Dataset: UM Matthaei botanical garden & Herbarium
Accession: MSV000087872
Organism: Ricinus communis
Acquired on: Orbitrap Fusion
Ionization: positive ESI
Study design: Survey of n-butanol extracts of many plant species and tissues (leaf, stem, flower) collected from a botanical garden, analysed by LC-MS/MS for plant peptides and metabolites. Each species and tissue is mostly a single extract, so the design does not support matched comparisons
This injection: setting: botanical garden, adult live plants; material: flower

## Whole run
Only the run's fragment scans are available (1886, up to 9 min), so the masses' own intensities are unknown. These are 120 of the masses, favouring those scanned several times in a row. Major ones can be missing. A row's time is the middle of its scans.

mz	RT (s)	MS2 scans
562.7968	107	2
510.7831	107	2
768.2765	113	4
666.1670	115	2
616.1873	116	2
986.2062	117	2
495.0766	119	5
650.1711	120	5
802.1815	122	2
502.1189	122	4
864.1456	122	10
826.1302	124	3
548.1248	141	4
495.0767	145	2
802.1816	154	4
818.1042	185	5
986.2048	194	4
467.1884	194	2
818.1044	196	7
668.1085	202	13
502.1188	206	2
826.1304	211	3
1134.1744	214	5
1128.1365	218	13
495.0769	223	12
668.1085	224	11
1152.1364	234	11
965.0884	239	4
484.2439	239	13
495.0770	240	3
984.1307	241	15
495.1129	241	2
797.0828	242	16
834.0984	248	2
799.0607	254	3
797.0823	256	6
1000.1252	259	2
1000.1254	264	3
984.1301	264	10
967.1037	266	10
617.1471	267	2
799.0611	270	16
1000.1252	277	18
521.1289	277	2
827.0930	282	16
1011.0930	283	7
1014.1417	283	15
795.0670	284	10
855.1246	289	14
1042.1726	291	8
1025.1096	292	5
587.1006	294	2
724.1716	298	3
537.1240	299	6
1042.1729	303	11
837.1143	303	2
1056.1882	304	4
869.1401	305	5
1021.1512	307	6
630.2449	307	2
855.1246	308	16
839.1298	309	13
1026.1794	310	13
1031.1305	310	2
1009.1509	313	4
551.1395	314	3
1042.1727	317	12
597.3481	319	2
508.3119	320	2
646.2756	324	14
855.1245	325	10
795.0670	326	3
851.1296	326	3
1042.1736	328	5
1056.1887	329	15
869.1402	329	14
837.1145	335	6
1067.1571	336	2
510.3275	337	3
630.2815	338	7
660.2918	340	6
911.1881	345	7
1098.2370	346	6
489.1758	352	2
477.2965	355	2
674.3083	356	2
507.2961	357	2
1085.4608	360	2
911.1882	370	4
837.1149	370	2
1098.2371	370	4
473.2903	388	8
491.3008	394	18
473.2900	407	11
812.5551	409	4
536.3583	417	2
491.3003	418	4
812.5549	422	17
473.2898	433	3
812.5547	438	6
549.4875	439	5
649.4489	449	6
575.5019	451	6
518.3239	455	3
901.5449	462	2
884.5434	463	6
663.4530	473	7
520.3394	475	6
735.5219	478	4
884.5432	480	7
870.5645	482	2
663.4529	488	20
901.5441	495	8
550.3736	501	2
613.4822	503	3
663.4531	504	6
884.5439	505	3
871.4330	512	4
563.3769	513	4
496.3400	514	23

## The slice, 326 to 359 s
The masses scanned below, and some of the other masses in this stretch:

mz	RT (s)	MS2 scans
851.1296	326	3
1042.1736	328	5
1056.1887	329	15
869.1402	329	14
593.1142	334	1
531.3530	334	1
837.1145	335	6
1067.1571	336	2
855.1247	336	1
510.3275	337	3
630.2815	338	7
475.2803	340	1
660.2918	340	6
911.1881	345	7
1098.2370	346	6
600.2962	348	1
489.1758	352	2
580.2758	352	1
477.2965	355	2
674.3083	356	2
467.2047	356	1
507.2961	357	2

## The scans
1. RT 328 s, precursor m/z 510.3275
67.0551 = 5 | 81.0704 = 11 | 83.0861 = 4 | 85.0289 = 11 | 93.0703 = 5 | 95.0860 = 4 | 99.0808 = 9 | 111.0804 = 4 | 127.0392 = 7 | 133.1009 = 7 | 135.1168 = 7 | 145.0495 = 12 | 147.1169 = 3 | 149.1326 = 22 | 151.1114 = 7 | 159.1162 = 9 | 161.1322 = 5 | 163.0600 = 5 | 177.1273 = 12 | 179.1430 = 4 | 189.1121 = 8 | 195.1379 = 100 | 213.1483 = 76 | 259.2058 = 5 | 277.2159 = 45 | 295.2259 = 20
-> Ion C24H48NO10+, likely [M+NH4]+ of C24H44O10; structure open. (p = 0.97).
Peaks:
67.0551 = C5H7+
81.0704 = C6H9+
85.0289 = C4H5O2+
93.0703 = C7H9+
99.0808 = C6H11O+
133.1009 = C10H13+
135.1168 = C10H15+
145.0495 = C6H9O4+
149.1326 = C11H17+
151.1114 = C10H15O+
159.1162 = C12H15+
161.1322 = C12H17+
163.0600 = C6H11O5+
177.1273 = C12H17O+
179.1430 = C12H19O+
189.1121 = C9H17O4+
195.1379 = C12H19O2+
213.1483 = C12H21O3+
259.2058 = C18H27O+
277.2159 = C18H29O2+

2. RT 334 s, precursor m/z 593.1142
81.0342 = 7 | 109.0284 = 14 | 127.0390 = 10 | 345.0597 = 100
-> Composition C26H25O16+; not identified further. (p = 0.96).
Peaks:
81.0342 = C5H5O+
109.0284 = C6H5O2+
345.0597 = C17H13O8+

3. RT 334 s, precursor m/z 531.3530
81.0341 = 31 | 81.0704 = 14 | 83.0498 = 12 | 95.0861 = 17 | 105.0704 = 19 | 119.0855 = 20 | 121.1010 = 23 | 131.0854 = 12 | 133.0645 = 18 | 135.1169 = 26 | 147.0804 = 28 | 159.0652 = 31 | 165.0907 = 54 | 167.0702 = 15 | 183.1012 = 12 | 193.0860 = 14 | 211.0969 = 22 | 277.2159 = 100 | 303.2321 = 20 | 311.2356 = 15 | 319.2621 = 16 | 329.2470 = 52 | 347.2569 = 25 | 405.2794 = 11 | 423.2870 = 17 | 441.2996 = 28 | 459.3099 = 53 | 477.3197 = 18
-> Losses from the precursor: 3 H2O to 477.3197. Low-mass fragments fit 135.1169 C10H15+, 131.0854 C10H11+, 121.1010 C9H13+, 119.0855 C9H11+, 105.0704 C8H9+, 95.0861 C7H11+, 83.0498 C5H7O+, 81.0704 C6H9+, 81.0341 C5H5O+. Formula: undetermined. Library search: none.

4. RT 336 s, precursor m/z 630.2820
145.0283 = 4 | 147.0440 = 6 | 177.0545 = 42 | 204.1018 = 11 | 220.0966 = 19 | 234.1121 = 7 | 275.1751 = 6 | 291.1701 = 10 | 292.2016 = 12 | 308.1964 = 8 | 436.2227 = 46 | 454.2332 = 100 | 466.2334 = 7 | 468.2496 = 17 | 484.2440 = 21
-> [M+H]+ of C35H39N3O8; a weak lead is COc1cc(C=CC(=O)NCCCN(CCCCNC(=O)C=Cc2ccc(O)cc2)C(=O)C=Cc2ccc(O)c(O)c2)ccc1O or something close to it. (p = 0.52).
Peaks:
147.0440 = C9H7O2+
177.0545 = C10H9O3+
204.1018 = C12H14NO2+
220.0966 = C12H14NO3+
234.1121 = C13H16NO3+
275.1751 = C16H23N2O2+
291.1701 = C16H23N2O3+
292.2016 = C16H26N3O2+
308.1964 = C16H26N3O3+
436.2227 = C25H30N3O4+
454.2332 = C25H32N3O5+
466.2334 = C26H32N3O5+
468.2496 = C26H34N3O5+
484.2440 = C26H34N3O6+

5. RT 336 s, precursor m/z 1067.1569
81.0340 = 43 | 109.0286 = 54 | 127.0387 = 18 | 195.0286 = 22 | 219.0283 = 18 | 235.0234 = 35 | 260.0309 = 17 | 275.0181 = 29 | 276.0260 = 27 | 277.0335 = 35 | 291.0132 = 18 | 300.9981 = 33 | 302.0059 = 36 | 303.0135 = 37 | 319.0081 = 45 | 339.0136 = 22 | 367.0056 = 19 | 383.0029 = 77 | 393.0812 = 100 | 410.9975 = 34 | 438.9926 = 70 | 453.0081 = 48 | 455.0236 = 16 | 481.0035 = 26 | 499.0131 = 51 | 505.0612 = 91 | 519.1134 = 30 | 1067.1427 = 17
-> Low-mass fragments fit 109.0286 C6H5O2+, 81.0340 C5H5O+. Formula: undetermined. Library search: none.

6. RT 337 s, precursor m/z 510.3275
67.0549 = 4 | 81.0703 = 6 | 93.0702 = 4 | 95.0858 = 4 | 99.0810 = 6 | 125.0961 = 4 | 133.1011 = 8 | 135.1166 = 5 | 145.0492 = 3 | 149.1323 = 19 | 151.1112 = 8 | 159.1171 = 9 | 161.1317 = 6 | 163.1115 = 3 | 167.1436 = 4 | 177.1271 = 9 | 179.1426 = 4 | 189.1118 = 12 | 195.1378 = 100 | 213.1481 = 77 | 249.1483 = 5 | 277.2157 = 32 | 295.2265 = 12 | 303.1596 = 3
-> Ion C24H48NO10+, likely [M+NH4]+ of C24H44O10; structure open. (p = 0.97). Class: Fatty Acyls.
Peaks:
67.0549 = C5H7+
81.0703 = C6H9+
99.0810 = C6H11O+
125.0961 = C8H13O+
133.1011 = C10H13+
135.1166 = C10H15+
149.1323 = C11H17+
151.1112 = C10H15O+
159.1171 = C12H15+
161.1317 = C12H17+
177.1271 = C12H17O+
189.1118 = C9H17O4+
195.1378 = C12H19O2+
213.1481 = C12H21O3+
249.1483 = C15H21O3+
277.2157 = C18H29O2+

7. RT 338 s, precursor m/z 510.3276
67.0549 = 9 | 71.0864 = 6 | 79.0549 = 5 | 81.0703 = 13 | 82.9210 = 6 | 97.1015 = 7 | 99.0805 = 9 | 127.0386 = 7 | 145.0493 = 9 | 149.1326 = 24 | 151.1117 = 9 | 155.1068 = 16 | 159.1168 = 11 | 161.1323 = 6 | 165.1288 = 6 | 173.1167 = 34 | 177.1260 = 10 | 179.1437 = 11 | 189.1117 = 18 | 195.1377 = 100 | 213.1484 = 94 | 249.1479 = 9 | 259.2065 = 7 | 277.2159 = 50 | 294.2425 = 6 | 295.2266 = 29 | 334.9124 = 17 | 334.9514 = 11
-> Ion C24H48NO10+, likely [M+NH4]+ of C24H44O10; structure open. (p = 0.95). Class: Fatty Acyls.
Peaks:
67.0549 = C5H7+
71.0864 = C5H11+
79.0549 = C6H7+
81.0703 = C6H9+
97.1015 = C7H13+
99.0805 = C6H11O+
145.0493 = C6H9O4+
149.1326 = C11H17+
151.1117 = C10H15O+
155.1068 = C9H15O2+
159.1168 = C12H15+
161.1323 = C12H17+
173.1167 = C9H17O3+
179.1437 = C12H19O+
189.1117 = C9H17O4+
195.1377 = C12H19O2+
213.1484 = C12H21O3+
249.1479 = C15H21O3+
259.2065 = C18H27O+
277.2159 = C18H29O2+

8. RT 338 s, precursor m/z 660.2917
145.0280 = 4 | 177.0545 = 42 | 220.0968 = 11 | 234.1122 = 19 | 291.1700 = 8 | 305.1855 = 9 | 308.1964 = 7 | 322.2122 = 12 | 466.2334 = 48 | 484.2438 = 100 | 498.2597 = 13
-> Ion C36H42N3O9+, likely [M+H]+ of C36H41N3O9; structure open. (p = 0.99).
Peaks:
177.0545 = C10H9O3+
220.0968 = C12H14NO3+
234.1122 = C13H16NO3+
291.1700 = C16H23N2O3+
305.1855 = C17H25N2O3+
308.1964 = C16H26N3O3+
322.2122 = C17H28N3O3+
466.2334 = C26H32N3O5+
484.2438 = C26H34N3O6+
498.2597 = C27H36N3O6+
Chance of each structure for C36H41N3O9 [M+H]+:
COc1cc(C=CC(=O)NCCCCN(CCCNC(=O)C=Cc2ccc(O)c(OC)c2)C(=O)C=Cc2ccc(O)c(O)c2)ccc1O (in silico), p=17%
not listed, p=83%

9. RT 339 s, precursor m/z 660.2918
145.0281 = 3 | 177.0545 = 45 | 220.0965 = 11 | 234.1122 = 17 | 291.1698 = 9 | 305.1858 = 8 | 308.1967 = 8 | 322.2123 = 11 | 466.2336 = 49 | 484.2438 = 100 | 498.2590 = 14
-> Ion C36H42N3O9+, likely [M+H]+ of C36H41N3O9; structure open. (p = 0.99).
Peaks:
177.0545 = C10H9O3+
220.0965 = C12H14NO3+
234.1122 = C13H16NO3+
291.1698 = C16H23N2O3+
305.1858 = C17H25N2O3+
308.1967 = C16H26N3O3+
322.2123 = C17H28N3O3+
466.2336 = C26H32N3O5+
484.2438 = C26H34N3O6+
498.2590 = C27H36N3O6+
Chance of each structure for C36H41N3O9 [M+H]+:
COc1cc(C=CC(=O)NCCCCN(CCCNC(=O)C=Cc2ccc(O)c(OC)c2)C(=O)C=Cc2ccc(O)c(O)c2)ccc1O (in silico), p=17%
not listed, p=83%

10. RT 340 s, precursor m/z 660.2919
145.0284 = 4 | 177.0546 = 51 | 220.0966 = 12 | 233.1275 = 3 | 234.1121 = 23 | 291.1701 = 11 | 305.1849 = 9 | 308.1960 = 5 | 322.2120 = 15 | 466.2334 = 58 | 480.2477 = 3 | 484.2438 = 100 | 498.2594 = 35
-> Ion C36H42N3O9+, likely [M+H]+ of C36H41N3O9; structure open. (p = 1.00).
Peaks:
177.0546 = C10H9O3+
220.0966 = C12H14NO3+
234.1121 = C13H16NO3+
291.1701 = C16H23N2O3+
305.1849 = C17H25N2O3+
308.1960 = C16H26N3O3+
322.2120 = C17H28N3O3+
466.2334 = C26H32N3O5+
484.2438 = C26H34N3O6+
498.2594 = C27H36N3O6+
Chance of each structure for C36H41N3O9 [M+H]+:
COc1cc(C=CC(=O)NCCCCN(CCCNC(=O)C=Cc2ccc(O)c(OC)c2)C(=O)C=Cc2ccc(O)c(O)c2)ccc1O (in silico), p=17%
not listed, p=83%

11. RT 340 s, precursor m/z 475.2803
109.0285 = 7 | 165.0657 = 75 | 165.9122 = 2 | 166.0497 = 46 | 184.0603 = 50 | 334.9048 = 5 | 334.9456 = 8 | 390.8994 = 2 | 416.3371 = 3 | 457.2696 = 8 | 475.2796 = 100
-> Ion formula probably C26H39N2O6+. This ion alone may not settle the call. (p = 0.64).
Peaks:
109.0285 = C6H5O2+
165.0657 = C8H9N2O2+
166.0497 = C8H8NO3+
184.0603 = C8H10NO4+
457.2696 = C26H37N2O5+
475.2796 = C26H39N2O6+ (precursor)

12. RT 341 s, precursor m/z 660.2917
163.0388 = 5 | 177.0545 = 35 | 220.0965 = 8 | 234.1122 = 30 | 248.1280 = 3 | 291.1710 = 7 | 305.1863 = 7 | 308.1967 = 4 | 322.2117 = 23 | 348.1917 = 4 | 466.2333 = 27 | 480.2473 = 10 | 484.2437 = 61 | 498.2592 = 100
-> Ion C36H42N3O9+, likely [M+H]+ of C36H41N3O9; structure open. (p = 1.00).
Peaks:
163.0388 = C9H7O3+
177.0545 = C10H9O3+
220.0965 = C12H14NO3+
234.1122 = C13H16NO3+
291.1710 = C16H23N2O3+
305.1863 = C17H25N2O3+
322.2117 = C17H28N3O3+
348.1917 = C18H26N3O4+
466.2333 = C26H32N3O5+
480.2473 = C27H34N3O5+
484.2437 = C26H34N3O6+
498.2592 = C27H36N3O6+
Chance of each structure for C36H41N3O9 [M+H]+:
COc1cc(C=CC(=O)NCCCCN(CCCNC(=O)C=Cc2ccc(O)c(OC)c2)C(=O)C=Cc2ccc(O)c(O)c2)ccc1O (in silico), p=17%
not listed, p=83%

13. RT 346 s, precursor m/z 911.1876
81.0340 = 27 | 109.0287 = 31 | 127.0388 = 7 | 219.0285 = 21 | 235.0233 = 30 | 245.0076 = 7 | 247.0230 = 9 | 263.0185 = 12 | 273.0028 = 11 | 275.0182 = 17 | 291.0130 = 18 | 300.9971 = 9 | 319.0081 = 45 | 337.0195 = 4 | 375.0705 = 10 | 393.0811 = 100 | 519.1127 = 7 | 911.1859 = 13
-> Low-mass fragments fit 109.0287 C6H5O2+, 81.0340 C5H5O+. Formula: undetermined. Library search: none.

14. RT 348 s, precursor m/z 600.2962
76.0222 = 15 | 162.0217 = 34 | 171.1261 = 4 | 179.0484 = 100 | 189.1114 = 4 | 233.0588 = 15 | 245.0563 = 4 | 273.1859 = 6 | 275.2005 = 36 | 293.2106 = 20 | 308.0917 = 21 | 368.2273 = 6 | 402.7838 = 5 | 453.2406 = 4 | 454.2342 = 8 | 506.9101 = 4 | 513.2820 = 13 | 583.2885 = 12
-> Ion formula probably C28H46N3O9S+. (p = 0.69).
Peaks:
76.0222 = C2H6NS+
162.0217 = C5H8NO3S+
189.1114 = C9H17O4+
245.0563 = C12H9N2O4+
273.1859 = C18H25O2+
275.2005 = C18H27O2+
293.2106 = C18H29O3+
368.2273 = C16H34NO8+
454.2342 = C25H32N3O5+
Chance of each structure for C28H45N3O9S [M+H]+:
CCC=CCC=CC(CC(=O)CCCCCCCC(=O)O)SCC(NC(=O)CCC(N)C(=O)O)C(=O)NCC(=O)O (in silico), p=13%
not listed, p=87%

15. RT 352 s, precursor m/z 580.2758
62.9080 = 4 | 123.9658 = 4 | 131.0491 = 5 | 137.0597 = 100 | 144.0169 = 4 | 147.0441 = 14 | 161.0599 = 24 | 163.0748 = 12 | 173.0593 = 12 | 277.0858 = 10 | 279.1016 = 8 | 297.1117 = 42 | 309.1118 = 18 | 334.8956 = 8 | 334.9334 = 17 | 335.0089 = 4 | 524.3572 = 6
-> Ion formula probably C29H42NO11+. (p = 0.51).
Peaks:
131.0491 = C9H7O+
137.0597 = C8H9O2+
147.0441 = C9H7O2+
161.0599 = C10H9O2+
163.0748 = C10H11O2+
173.0593 = C11H9O2+
277.0858 = C18H13O3+
279.1016 = C18H15O3+
297.1117 = C18H17O4+
309.1118 = C19H17O4+

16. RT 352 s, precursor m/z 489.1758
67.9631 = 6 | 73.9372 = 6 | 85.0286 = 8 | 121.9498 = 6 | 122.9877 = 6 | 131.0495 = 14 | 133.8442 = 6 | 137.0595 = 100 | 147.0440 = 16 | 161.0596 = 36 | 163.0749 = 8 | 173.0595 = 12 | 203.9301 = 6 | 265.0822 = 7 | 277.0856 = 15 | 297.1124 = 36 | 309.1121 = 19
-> Composition C25H29O10+; not identified further. (p = 1.00).
Peaks:
85.0286 = C4H5O2+
131.0495 = C9H7O+
137.0595 = C8H9O2+
147.0440 = C9H7O2+
161.0596 = C10H9O2+
163.0749 = C10H11O2+
173.0595 = C11H9O2+
277.0856 = C18H13O3+
297.1124 = C18H17O4+
309.1121 = C19H17O4+

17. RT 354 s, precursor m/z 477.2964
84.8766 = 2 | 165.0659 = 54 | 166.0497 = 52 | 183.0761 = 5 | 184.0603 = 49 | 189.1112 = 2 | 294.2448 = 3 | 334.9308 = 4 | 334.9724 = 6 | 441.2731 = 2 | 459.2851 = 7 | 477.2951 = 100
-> Ion formula probably C26H41N2O6+. (p = 0.70).
Peaks:
165.0659 = C8H9N2O2+
166.0497 = C8H8NO3+
183.0761 = C8H11N2O3+
184.0603 = C8H10NO4+
189.1112 = C9H17O4+
459.2851 = C26H39N2O5+
477.2951 = C26H41N2O6+ (precursor)

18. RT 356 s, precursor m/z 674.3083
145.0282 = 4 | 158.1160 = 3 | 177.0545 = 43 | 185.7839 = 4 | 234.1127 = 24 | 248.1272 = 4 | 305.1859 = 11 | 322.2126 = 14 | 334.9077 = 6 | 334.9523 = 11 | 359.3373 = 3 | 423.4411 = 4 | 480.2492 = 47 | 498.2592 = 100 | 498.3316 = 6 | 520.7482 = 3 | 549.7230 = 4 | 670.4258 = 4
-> [M+H]+ of C37H43N3O9; best candidate, uncertain: N(1),N(5),N(10)-triferuloyl spermidine, COc1cc(C=CC(=O)NCCCCN(CCCNC(=O)C=Cc2ccc(O)c(OC)c2)C(=O)C=Cc2ccc(O)c(OC)c2)ccc1O. (p = 0.52).
Peaks:
177.0545 = C10H9O3+
234.1127 = C13H16NO3+
305.1859 = C17H25N2O3+
322.2126 = C17H28N3O3+
480.2492 = C27H34N3O5+
498.2592 = C27H36N3O6+
Chance of each structure for C37H43N3O9 [M+H]+:
N(1),N(5),N(10)-triferuloyl spermidine, COc1cc(C=CC(=O)NCCCCN(CCCNC(=O)C=Cc2ccc(O)c(OC)c2)C(=O)C=Cc2ccc(O)c(OC)c2)ccc1O, p=52%
COc1cc(C=CC(=O)C(CCCNCCCN)N(C(=O)C=Cc2ccc(O)c(OC)c2)C(=O)C=Cc2ccc(O)c(OC)c2)ccc1O, p=4%
not listed, p=44%

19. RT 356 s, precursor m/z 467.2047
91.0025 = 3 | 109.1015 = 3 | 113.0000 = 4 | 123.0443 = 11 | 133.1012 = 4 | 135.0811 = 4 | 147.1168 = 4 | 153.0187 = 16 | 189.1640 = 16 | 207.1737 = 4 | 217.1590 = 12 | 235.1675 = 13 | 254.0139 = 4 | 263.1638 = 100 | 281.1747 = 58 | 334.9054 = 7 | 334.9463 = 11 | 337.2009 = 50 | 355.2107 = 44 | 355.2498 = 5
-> Ion formula probably C25H32NaO7+. This ion alone may not settle the call. (p = 0.80).
Peaks:
123.0443 = C7H7O2+
133.1012 = C10H13+
147.1168 = C11H15+
153.0187 = C7H5O4+
189.1640 = C14H21+
217.1590 = C15H21O+
235.1675 = C13H24NaO2+
263.1638 = C16H23O3+
281.1747 = C16H25O4+
337.2009 = C19H29O5+

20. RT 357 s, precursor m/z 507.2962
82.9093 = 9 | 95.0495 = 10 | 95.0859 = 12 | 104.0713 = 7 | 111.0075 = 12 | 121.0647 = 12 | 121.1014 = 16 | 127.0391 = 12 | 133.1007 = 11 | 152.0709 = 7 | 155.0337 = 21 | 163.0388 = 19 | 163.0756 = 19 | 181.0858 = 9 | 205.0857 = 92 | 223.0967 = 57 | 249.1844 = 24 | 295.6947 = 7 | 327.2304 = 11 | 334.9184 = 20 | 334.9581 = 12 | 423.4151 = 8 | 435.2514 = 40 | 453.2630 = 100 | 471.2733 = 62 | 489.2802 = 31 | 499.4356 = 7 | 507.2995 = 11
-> Composition C28H43O8+; not identified further. (p = 0.94).
Peaks:
95.0495 = C6H7O+
95.0859 = C7H11+
111.0075 = C5H3O3+
121.0647 = C8H9O+
121.1014 = C9H13+
133.1007 = C10H13+
155.0337 = C7H7O4+
163.0388 = C9H7O3+
163.0756 = C10H11O2+
181.0858 = C10H13O3+
205.0857 = C12H13O3+
223.0967 = C12H15O4+
249.1844 = C16H25O2+
327.2304 = C22H31O2+
435.2514 = C28H35O4+
453.2630 = C28H37O5+
471.2733 = C28H39O6+
507.2995 = C28H43O8+ (precursor)
Chance of each structure for C28H42O8 [M+H]+:
CCC(C)C(=O)C(C)c1cc(O)c2c(c1O)OC1(C)CCC3OC(C(C)(C)O)CC(O)C3(C)C1C2O (in silico), p=13%
not listed, p=87%

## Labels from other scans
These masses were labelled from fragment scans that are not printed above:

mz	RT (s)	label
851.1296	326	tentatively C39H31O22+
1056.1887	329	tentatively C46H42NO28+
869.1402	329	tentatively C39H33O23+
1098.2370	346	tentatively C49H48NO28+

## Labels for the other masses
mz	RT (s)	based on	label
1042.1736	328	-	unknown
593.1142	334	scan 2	C26H25O16+
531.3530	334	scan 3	unknown
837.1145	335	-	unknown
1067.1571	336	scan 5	unknown
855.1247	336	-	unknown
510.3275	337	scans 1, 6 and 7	probably C24H44O10 [M+NH4]+
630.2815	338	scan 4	tentatively COc1cc(C=CC(=O)NCCCN(CCCCNC(=O)C=Cc2ccc(O)cc2)C(=O)C=Cc2ccc(O)c(O)c2)ccc1O or an isomer, C35H39N3O8 [M+H]+
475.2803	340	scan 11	tentatively C26H39N2O6+
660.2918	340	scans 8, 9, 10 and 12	probably C36H41N3O9 [M+H]+
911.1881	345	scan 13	unknown
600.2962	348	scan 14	tentatively C28H46N3O9S+
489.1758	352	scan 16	C25H29O10+
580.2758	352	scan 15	tentatively C29H42NO11+
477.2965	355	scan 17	tentatively C26H41N2O6+
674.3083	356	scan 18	tentatively N(1),N(5),N(10)-triferuloyl spermidine, C37H43N3O9 [M+H]+
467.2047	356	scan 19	tentatively C25H32NaO7+
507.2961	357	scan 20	C28H43O8+